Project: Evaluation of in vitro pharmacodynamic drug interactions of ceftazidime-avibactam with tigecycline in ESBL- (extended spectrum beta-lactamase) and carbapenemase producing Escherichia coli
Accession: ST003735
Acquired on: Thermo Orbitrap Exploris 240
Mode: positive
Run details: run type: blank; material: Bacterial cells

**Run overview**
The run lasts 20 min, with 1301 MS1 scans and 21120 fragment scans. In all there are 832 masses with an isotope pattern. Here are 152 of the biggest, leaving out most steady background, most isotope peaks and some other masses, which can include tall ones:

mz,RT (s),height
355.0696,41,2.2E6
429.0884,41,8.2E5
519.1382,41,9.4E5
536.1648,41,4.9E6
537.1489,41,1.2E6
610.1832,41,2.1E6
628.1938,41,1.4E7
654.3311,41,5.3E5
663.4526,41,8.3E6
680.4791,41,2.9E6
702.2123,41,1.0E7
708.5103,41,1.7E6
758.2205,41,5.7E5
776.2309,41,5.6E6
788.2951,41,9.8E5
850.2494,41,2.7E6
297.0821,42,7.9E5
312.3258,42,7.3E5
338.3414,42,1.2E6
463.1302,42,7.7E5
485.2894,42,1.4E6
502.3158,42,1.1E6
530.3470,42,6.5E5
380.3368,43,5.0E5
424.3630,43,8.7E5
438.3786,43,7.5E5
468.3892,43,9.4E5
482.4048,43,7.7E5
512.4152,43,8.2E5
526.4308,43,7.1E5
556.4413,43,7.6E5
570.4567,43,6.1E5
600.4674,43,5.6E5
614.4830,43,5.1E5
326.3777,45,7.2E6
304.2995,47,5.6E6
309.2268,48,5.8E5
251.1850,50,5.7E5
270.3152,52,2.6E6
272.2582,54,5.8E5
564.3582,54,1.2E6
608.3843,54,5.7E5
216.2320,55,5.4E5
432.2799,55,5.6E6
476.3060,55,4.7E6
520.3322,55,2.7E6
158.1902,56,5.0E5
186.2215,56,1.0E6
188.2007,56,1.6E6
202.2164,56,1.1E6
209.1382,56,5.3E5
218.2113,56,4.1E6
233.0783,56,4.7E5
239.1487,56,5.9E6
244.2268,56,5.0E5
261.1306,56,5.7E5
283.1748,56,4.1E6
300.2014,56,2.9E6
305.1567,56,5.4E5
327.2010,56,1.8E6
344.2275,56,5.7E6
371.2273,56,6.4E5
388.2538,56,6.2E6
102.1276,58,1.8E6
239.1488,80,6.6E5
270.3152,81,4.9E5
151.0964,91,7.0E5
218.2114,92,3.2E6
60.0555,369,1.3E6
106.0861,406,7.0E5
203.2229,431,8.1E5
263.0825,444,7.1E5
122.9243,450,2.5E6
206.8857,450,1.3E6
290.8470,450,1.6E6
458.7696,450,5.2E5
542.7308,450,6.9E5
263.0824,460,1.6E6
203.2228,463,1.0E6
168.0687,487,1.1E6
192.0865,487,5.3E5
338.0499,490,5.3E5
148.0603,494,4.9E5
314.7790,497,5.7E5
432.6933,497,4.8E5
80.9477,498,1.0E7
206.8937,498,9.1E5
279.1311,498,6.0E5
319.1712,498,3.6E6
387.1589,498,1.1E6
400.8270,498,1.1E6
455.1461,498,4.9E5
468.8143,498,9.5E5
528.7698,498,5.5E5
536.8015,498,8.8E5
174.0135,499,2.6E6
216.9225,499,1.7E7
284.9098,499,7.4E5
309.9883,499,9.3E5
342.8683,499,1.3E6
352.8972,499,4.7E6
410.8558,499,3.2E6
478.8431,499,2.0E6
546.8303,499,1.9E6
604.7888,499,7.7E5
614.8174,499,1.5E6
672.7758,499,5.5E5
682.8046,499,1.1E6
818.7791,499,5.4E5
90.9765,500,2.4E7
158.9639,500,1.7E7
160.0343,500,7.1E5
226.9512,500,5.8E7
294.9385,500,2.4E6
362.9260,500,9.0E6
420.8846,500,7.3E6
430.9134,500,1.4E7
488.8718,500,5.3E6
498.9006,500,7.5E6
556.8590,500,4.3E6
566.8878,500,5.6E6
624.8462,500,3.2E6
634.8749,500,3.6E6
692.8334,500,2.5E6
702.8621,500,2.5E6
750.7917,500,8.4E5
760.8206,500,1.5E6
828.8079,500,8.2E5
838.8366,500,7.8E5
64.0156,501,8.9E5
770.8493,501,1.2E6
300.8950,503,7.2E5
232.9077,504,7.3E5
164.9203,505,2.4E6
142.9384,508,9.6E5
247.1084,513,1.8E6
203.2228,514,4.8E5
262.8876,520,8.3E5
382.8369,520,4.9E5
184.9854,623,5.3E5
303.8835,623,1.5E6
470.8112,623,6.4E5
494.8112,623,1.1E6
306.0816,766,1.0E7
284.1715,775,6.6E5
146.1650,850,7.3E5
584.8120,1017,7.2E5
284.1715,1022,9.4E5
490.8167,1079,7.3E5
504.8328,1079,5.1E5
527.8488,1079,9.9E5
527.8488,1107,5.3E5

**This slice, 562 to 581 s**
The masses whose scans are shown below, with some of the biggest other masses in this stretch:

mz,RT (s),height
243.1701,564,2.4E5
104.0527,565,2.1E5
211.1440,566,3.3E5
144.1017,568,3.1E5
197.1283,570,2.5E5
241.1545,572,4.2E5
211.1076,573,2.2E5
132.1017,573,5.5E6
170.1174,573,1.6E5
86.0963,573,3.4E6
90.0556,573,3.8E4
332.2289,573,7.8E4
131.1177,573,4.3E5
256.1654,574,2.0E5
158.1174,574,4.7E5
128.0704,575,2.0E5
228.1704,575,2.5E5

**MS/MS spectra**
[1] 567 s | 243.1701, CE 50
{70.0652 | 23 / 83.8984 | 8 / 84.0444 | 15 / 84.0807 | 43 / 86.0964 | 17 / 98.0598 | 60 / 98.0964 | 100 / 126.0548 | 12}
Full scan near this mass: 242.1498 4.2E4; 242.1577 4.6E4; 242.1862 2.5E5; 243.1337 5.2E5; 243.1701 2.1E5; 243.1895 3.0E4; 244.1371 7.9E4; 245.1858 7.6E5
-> Ion formula C12H23N2O3+; adduct and structure open.
Fragment ions:
126.0548 C6H8NO2+
98.0964 C6H12N+
98.0598 C5H8NO+
86.0964 C5H12N+
84.0807 C5H10N+
84.0444 C4H6NO+
70.0652 C4H8N+

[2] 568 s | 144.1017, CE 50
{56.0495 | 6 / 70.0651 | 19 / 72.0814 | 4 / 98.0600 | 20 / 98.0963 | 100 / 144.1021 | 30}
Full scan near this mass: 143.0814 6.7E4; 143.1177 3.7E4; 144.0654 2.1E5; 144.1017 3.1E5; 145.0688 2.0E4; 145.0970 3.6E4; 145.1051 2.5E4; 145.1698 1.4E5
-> Ion formula C7H14NO2+; adduct and structure open.
Fragment ions:
144.1021 C7H14NO2+ precursor
98.0963 C6H12N+ loss of CH2O2
98.0600 C5H8NO+ loss of C2H6O
72.0814 C4H10N+ loss of C3H4O2
70.0651 C4H8N+ loss of C3H6O2
56.0495 C3H6N+ loss of C4H8O2

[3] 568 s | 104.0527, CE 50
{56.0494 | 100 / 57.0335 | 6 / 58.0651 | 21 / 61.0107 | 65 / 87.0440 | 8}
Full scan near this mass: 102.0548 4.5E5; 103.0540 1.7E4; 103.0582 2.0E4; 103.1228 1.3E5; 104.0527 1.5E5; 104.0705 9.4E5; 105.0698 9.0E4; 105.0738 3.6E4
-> Ion formula C4H10NS+; adduct and structure open. Possibly formed in the source.
Fragment ions:
61.0107 C2H5S+ loss of C2H5N
58.0651 C3H8N+ loss of CH2S
56.0494 C3H6N+ loss of CH4S

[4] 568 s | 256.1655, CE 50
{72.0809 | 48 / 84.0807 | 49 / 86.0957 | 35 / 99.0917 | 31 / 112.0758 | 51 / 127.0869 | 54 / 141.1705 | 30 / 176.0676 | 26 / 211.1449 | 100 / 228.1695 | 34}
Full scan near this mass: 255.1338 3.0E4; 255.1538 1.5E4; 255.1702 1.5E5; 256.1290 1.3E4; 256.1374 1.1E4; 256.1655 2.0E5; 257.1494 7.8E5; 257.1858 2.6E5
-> Ion formula C12H22N3O3+; adduct and structure open. Class: Carboxylic acids and derivatives.
Fragment ions:
211.1449 C11H19N2O2+ loss of CH3NO
127.0869 C6H11N2O+
112.0758 C6H10NO+
99.0917 C5H11N2+
86.0957 C5H12N+
84.0807 C5H10N+
72.0809 C4H10N+

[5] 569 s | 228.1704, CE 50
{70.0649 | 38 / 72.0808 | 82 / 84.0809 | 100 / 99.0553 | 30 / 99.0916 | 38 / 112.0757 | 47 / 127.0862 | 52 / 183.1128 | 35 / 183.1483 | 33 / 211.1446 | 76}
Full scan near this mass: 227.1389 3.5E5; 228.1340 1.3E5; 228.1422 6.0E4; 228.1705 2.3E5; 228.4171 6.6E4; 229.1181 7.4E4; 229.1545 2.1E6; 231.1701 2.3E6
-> Ion formula C11H22N3O2+; adduct and structure open.
Fragment ions:
211.1446 C11H19N2O2+ loss of NH3
183.1483 C10H19N2O+ loss of CH3NO
183.1128 C9H15N2O2+ loss of C2H7N
127.0862 C6H11N2O+
112.0757 C6H10NO+
99.0916 C5H11N2+
99.0553 C4H7N2O+
84.0809 C5H10N+
72.0808 C4H10N+
70.0649 C4H8N+

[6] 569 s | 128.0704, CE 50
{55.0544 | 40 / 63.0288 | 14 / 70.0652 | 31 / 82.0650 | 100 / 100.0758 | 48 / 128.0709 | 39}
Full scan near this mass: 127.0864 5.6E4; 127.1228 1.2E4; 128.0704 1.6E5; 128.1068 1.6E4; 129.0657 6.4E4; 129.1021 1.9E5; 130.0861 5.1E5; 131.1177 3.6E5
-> Ion C6H10NO2+, likely [M+H]+ of C6H9NO2; structure open.
Fragment ions:
128.0709 C6H10NO2+ precursor
100.0758 C5H10NO+ loss of CO
82.0650 C5H8N+ loss of CH2O2
70.0652 C4H8N+ loss of C2H2O2
55.0544 C4H7+ loss of C2H3NO2

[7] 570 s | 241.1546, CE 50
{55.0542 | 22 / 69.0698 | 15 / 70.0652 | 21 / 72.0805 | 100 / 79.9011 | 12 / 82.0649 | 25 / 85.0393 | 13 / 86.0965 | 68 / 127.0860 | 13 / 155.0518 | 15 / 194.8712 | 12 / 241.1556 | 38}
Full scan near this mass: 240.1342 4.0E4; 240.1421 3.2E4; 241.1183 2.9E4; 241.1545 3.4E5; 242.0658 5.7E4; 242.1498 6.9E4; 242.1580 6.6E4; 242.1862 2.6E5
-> Ion formula C12H21N2O3+; adduct and structure open. Class: Carboxylic acids and derivatives.
Fragment ions:
241.1556 C12H21N2O3+ precursor
127.0860 C6H11N2O+
86.0965 C5H12N+
85.0393 C3H5N2O+
82.0649 C5H8N+
72.0805 C4H10N+
70.0652 C4H8N+
69.0698 C5H9+
55.0542 C4H7+

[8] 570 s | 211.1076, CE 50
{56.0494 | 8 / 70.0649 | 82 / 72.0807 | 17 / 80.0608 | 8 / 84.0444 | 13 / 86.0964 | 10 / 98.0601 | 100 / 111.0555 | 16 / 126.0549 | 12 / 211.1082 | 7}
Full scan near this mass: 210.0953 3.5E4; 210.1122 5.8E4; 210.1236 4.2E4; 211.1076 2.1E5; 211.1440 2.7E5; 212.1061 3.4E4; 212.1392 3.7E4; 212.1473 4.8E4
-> Ion formula C10H15N2O3+; adduct and structure open.
Ranked candidates for C10H14N2O3 [M+H]+:
10% Cyclic-Pro-hyp, O=C1C2CC(O)CN2C(=O)C2CCCN12
90% something else
Fragment ions:
211.1082 C10H15N2O3+ precursor
126.0549 C6H8NO2+ loss of C4H7NO
111.0555 C5H7N2O+
98.0601 C5H8NO+
86.0964 C5H12N+
84.0444 C4H6NO+
72.0807 C4H10N+
70.0649 C4H8N+
56.0494 C3H6N+

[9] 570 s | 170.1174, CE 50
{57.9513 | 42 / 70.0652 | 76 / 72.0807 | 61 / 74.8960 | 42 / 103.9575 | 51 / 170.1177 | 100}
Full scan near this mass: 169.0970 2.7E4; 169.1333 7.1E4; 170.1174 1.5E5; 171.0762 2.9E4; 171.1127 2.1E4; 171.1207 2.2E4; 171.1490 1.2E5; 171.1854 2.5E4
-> Ion formula C9H16NO2+; adduct and structure open.
Fragment ions:
170.1177 C9H16NO2+ precursor
72.0807 C4H10N+ loss of C5H6O2
70.0652 C4H8N+

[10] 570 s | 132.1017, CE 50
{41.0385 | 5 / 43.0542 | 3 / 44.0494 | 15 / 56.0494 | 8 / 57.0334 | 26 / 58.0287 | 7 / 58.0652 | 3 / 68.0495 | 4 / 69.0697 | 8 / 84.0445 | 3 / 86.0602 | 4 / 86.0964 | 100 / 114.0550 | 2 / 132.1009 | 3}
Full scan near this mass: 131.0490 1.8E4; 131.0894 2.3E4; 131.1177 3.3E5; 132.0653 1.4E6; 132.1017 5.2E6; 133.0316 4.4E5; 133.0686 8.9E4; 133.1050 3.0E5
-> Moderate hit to Leucine, CC(C)CC(N)C(=O)O; C6H13NO2 as [M+H]+. The formula is firmer than the structure. The isomer Norleucine (CCCCC(N)C(=O)O) fits about as well. Belongs to Organic acids and derivatives > Carboxylic acids and derivatives.
Fragment ions:
132.1009 C6H14NO2+ precursor
86.0964 C5H12N+ loss of CH2O2
69.0697 C5H9+ loss of CH5NO2
44.0494 C2H6N+ loss of C4H8O2
43.0542 C3H7+ loss of C3H7NO2
41.0385 C3H5+ loss of C3H9NO2

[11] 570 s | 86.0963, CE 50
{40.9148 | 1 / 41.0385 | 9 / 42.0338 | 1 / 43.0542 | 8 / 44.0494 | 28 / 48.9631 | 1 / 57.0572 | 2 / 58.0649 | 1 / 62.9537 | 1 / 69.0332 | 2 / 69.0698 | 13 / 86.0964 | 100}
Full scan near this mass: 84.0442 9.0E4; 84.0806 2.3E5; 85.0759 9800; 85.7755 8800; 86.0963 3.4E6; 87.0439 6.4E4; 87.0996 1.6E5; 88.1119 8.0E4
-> Ion formula C5H12N+; adduct and structure open. Possibly formed in the source.
Fragment ions:
86.0964 C5H12N+ precursor
69.0698 C5H9+ loss of NH3
58.0649 C3H8N+ loss of C2H4
44.0494 C2H6N+ loss of C3H6
43.0542 C3H7+ loss of C2H5N
41.0385 C3H5+ loss of C2H7N

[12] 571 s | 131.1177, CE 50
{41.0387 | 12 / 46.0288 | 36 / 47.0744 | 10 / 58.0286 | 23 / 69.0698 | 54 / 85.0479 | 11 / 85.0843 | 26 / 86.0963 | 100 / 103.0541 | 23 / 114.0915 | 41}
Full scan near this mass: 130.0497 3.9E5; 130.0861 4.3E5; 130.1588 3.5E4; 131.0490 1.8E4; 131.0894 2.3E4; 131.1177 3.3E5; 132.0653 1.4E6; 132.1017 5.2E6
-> Ion C6H15N2O+, likely [M+H]+ of C6H14N2O; structure open. Class: Carboxylic acids and derivatives.
Ranked candidates for C6H14N2O [M+H]+:
45% N-(5-aminopentyl)formamide, NCCCCCNC=O
55% something else
Fragment ions:
114.0915 C6H12NO+ loss of NH3
86.0963 C5H12N+ loss of CH3NO
69.0698 C5H9+ loss of CH6N2O
58.0286 C2H4NO+ loss of C4H11N
46.0288 CH4NO+ loss of C5H11N
41.0387 C3H5+ loss of C3H10N2O

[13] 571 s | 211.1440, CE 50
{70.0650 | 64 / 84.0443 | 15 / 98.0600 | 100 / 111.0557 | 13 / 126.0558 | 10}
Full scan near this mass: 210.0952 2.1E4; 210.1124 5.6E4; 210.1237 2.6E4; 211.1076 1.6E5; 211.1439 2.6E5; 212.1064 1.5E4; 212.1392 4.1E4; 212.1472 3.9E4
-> Ion formula C11H19N2O2+; adduct and structure open.
Fragment ions:
126.0558 C6H8NO2+ loss of C5H11N
111.0557 C5H7N2O+
98.0600 C5H8NO+
84.0443 C4H6NO+
70.0650 C4H8N+

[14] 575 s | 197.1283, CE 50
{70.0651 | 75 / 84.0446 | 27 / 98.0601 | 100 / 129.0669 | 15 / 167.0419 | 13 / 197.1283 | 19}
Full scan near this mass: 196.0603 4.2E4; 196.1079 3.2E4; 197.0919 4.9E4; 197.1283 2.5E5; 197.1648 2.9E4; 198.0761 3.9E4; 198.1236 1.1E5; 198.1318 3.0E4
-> Ion formula C10H17N2O2+; adduct and structure open. Possibly formed in the source.
Fragment ions:
197.1283 C10H17N2O2+ precursor
98.0601 C5H8NO+ loss of C5H9NO
84.0446 C4H6NO+
70.0651 C4H8N+

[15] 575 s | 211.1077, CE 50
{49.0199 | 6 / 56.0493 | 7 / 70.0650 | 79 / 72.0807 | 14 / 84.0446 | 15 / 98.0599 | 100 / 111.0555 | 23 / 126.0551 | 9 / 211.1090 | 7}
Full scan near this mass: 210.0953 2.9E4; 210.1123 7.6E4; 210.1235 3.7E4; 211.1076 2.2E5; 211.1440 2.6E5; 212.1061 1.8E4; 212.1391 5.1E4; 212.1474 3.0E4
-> Ion formula C10H15N2O3+; adduct and structure open.
Fragment ions:
211.1090 C10H15N2O3+ precursor
126.0551 C6H8NO2+ loss of C4H7NO
111.0555 C5H7N2O+
98.0599 C5H8NO+
84.0446 C4H6NO+
72.0807 C4H10N+
70.0650 C4H8N+
56.0493 C3H6N+

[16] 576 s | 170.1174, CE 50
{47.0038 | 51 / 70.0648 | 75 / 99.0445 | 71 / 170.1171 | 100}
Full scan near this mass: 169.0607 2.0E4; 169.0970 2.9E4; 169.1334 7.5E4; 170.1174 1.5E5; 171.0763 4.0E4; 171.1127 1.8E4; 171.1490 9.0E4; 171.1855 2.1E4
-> Ion formula C9H16NO2+; adduct and structure open.
Fragment ions:
170.1171 C9H16NO2+ precursor
99.0445 C5H7O2+ loss of C4H9N
70.0648 C4H8N+

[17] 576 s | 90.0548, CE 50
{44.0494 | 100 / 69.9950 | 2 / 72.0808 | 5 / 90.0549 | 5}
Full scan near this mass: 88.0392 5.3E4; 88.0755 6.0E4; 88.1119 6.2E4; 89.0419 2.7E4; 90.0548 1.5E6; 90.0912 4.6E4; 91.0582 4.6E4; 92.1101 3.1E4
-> Ion formula C3H8NO2+; adduct and structure open.
Ranked candidates for C3H7NO2 [M+H]+:
26% Alanine, CC(N)C(=O)O
3% Sarcosine, CNCC(=O)O
3% beta-Alanine, NCCC(=O)O
68% something else
Fragment ions:
90.0549 C3H8NO2+ precursor
44.0494 C2H6N+ loss of CH2O2

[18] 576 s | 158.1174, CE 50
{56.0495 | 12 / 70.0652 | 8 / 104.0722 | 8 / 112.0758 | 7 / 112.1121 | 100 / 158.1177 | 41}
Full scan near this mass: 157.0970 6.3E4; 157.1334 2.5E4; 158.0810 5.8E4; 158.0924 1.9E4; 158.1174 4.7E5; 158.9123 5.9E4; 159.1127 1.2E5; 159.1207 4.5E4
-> Ion C8H16NO2+, likely [M+H]+ of C8H15NO2; structure open. Class: Carboxylic acids and derivatives.
Fragment ions:
158.1177 C8H16NO2+ precursor
112.1121 C7H14N+ loss of CH2O2
112.0758 C6H10NO+ loss of C2H6O
70.0652 C4H8N+ loss of C4H8O2
56.0495 C3H6N+

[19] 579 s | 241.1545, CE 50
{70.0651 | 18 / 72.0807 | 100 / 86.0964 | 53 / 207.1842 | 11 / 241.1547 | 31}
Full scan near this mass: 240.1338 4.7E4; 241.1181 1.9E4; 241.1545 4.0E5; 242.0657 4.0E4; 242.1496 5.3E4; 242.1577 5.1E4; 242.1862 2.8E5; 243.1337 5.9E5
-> Ion formula C12H21N2O3+; adduct and structure open.
Fragment ions:
241.1547 C12H21N2O3+ precursor
86.0964 C5H12N+
72.0807 C4H10N+
70.0651 C4H8N+

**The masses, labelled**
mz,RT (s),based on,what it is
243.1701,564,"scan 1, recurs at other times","C12H23N2O3+ (perhaps background, or a peak's tail)"
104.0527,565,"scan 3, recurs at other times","C4H10NS+ (perhaps background, or a peak's tail)"
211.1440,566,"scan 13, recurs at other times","C11H19N2O2+ (perhaps background, or a peak's tail)"
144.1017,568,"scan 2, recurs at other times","C7H14NO2+ (perhaps background, or a peak's tail)"
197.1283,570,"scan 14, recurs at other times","C10H17N2O2+ (perhaps background, or a peak's tail)"
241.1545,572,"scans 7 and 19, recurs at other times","C12H21N2O3+ (perhaps background, or a peak's tail)"
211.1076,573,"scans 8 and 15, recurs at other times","C10H15N2O3+ (perhaps background, or a peak's tail)"
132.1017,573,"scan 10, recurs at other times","tentatively Leucine or an isomer, C6H13NO2 [M+H]+ (perhaps background, or a peak's tail)"
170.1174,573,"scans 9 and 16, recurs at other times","C9H16NO2+ (perhaps background, or a peak's tail)"
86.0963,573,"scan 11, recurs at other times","C5H12N+ (perhaps background, or a peak's tail)"
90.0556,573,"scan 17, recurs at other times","C3H8NO2+ (perhaps background, or a peak's tail)"
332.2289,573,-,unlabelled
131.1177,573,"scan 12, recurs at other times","probably C6H14N2O [M+H]+ (perhaps background, or a peak's tail)"
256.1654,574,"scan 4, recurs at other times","C12H22N3O3+ (perhaps background, or a peak's tail)"
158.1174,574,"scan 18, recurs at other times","probably C8H15NO2 [M+H]+ (perhaps background, or a peak's tail)"
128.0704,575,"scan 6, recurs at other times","probably C6H9NO2 [M+H]+ (perhaps background, or a peak's tail)"
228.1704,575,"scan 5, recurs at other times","C11H22N3O2+ (perhaps background, or a peak's tail)"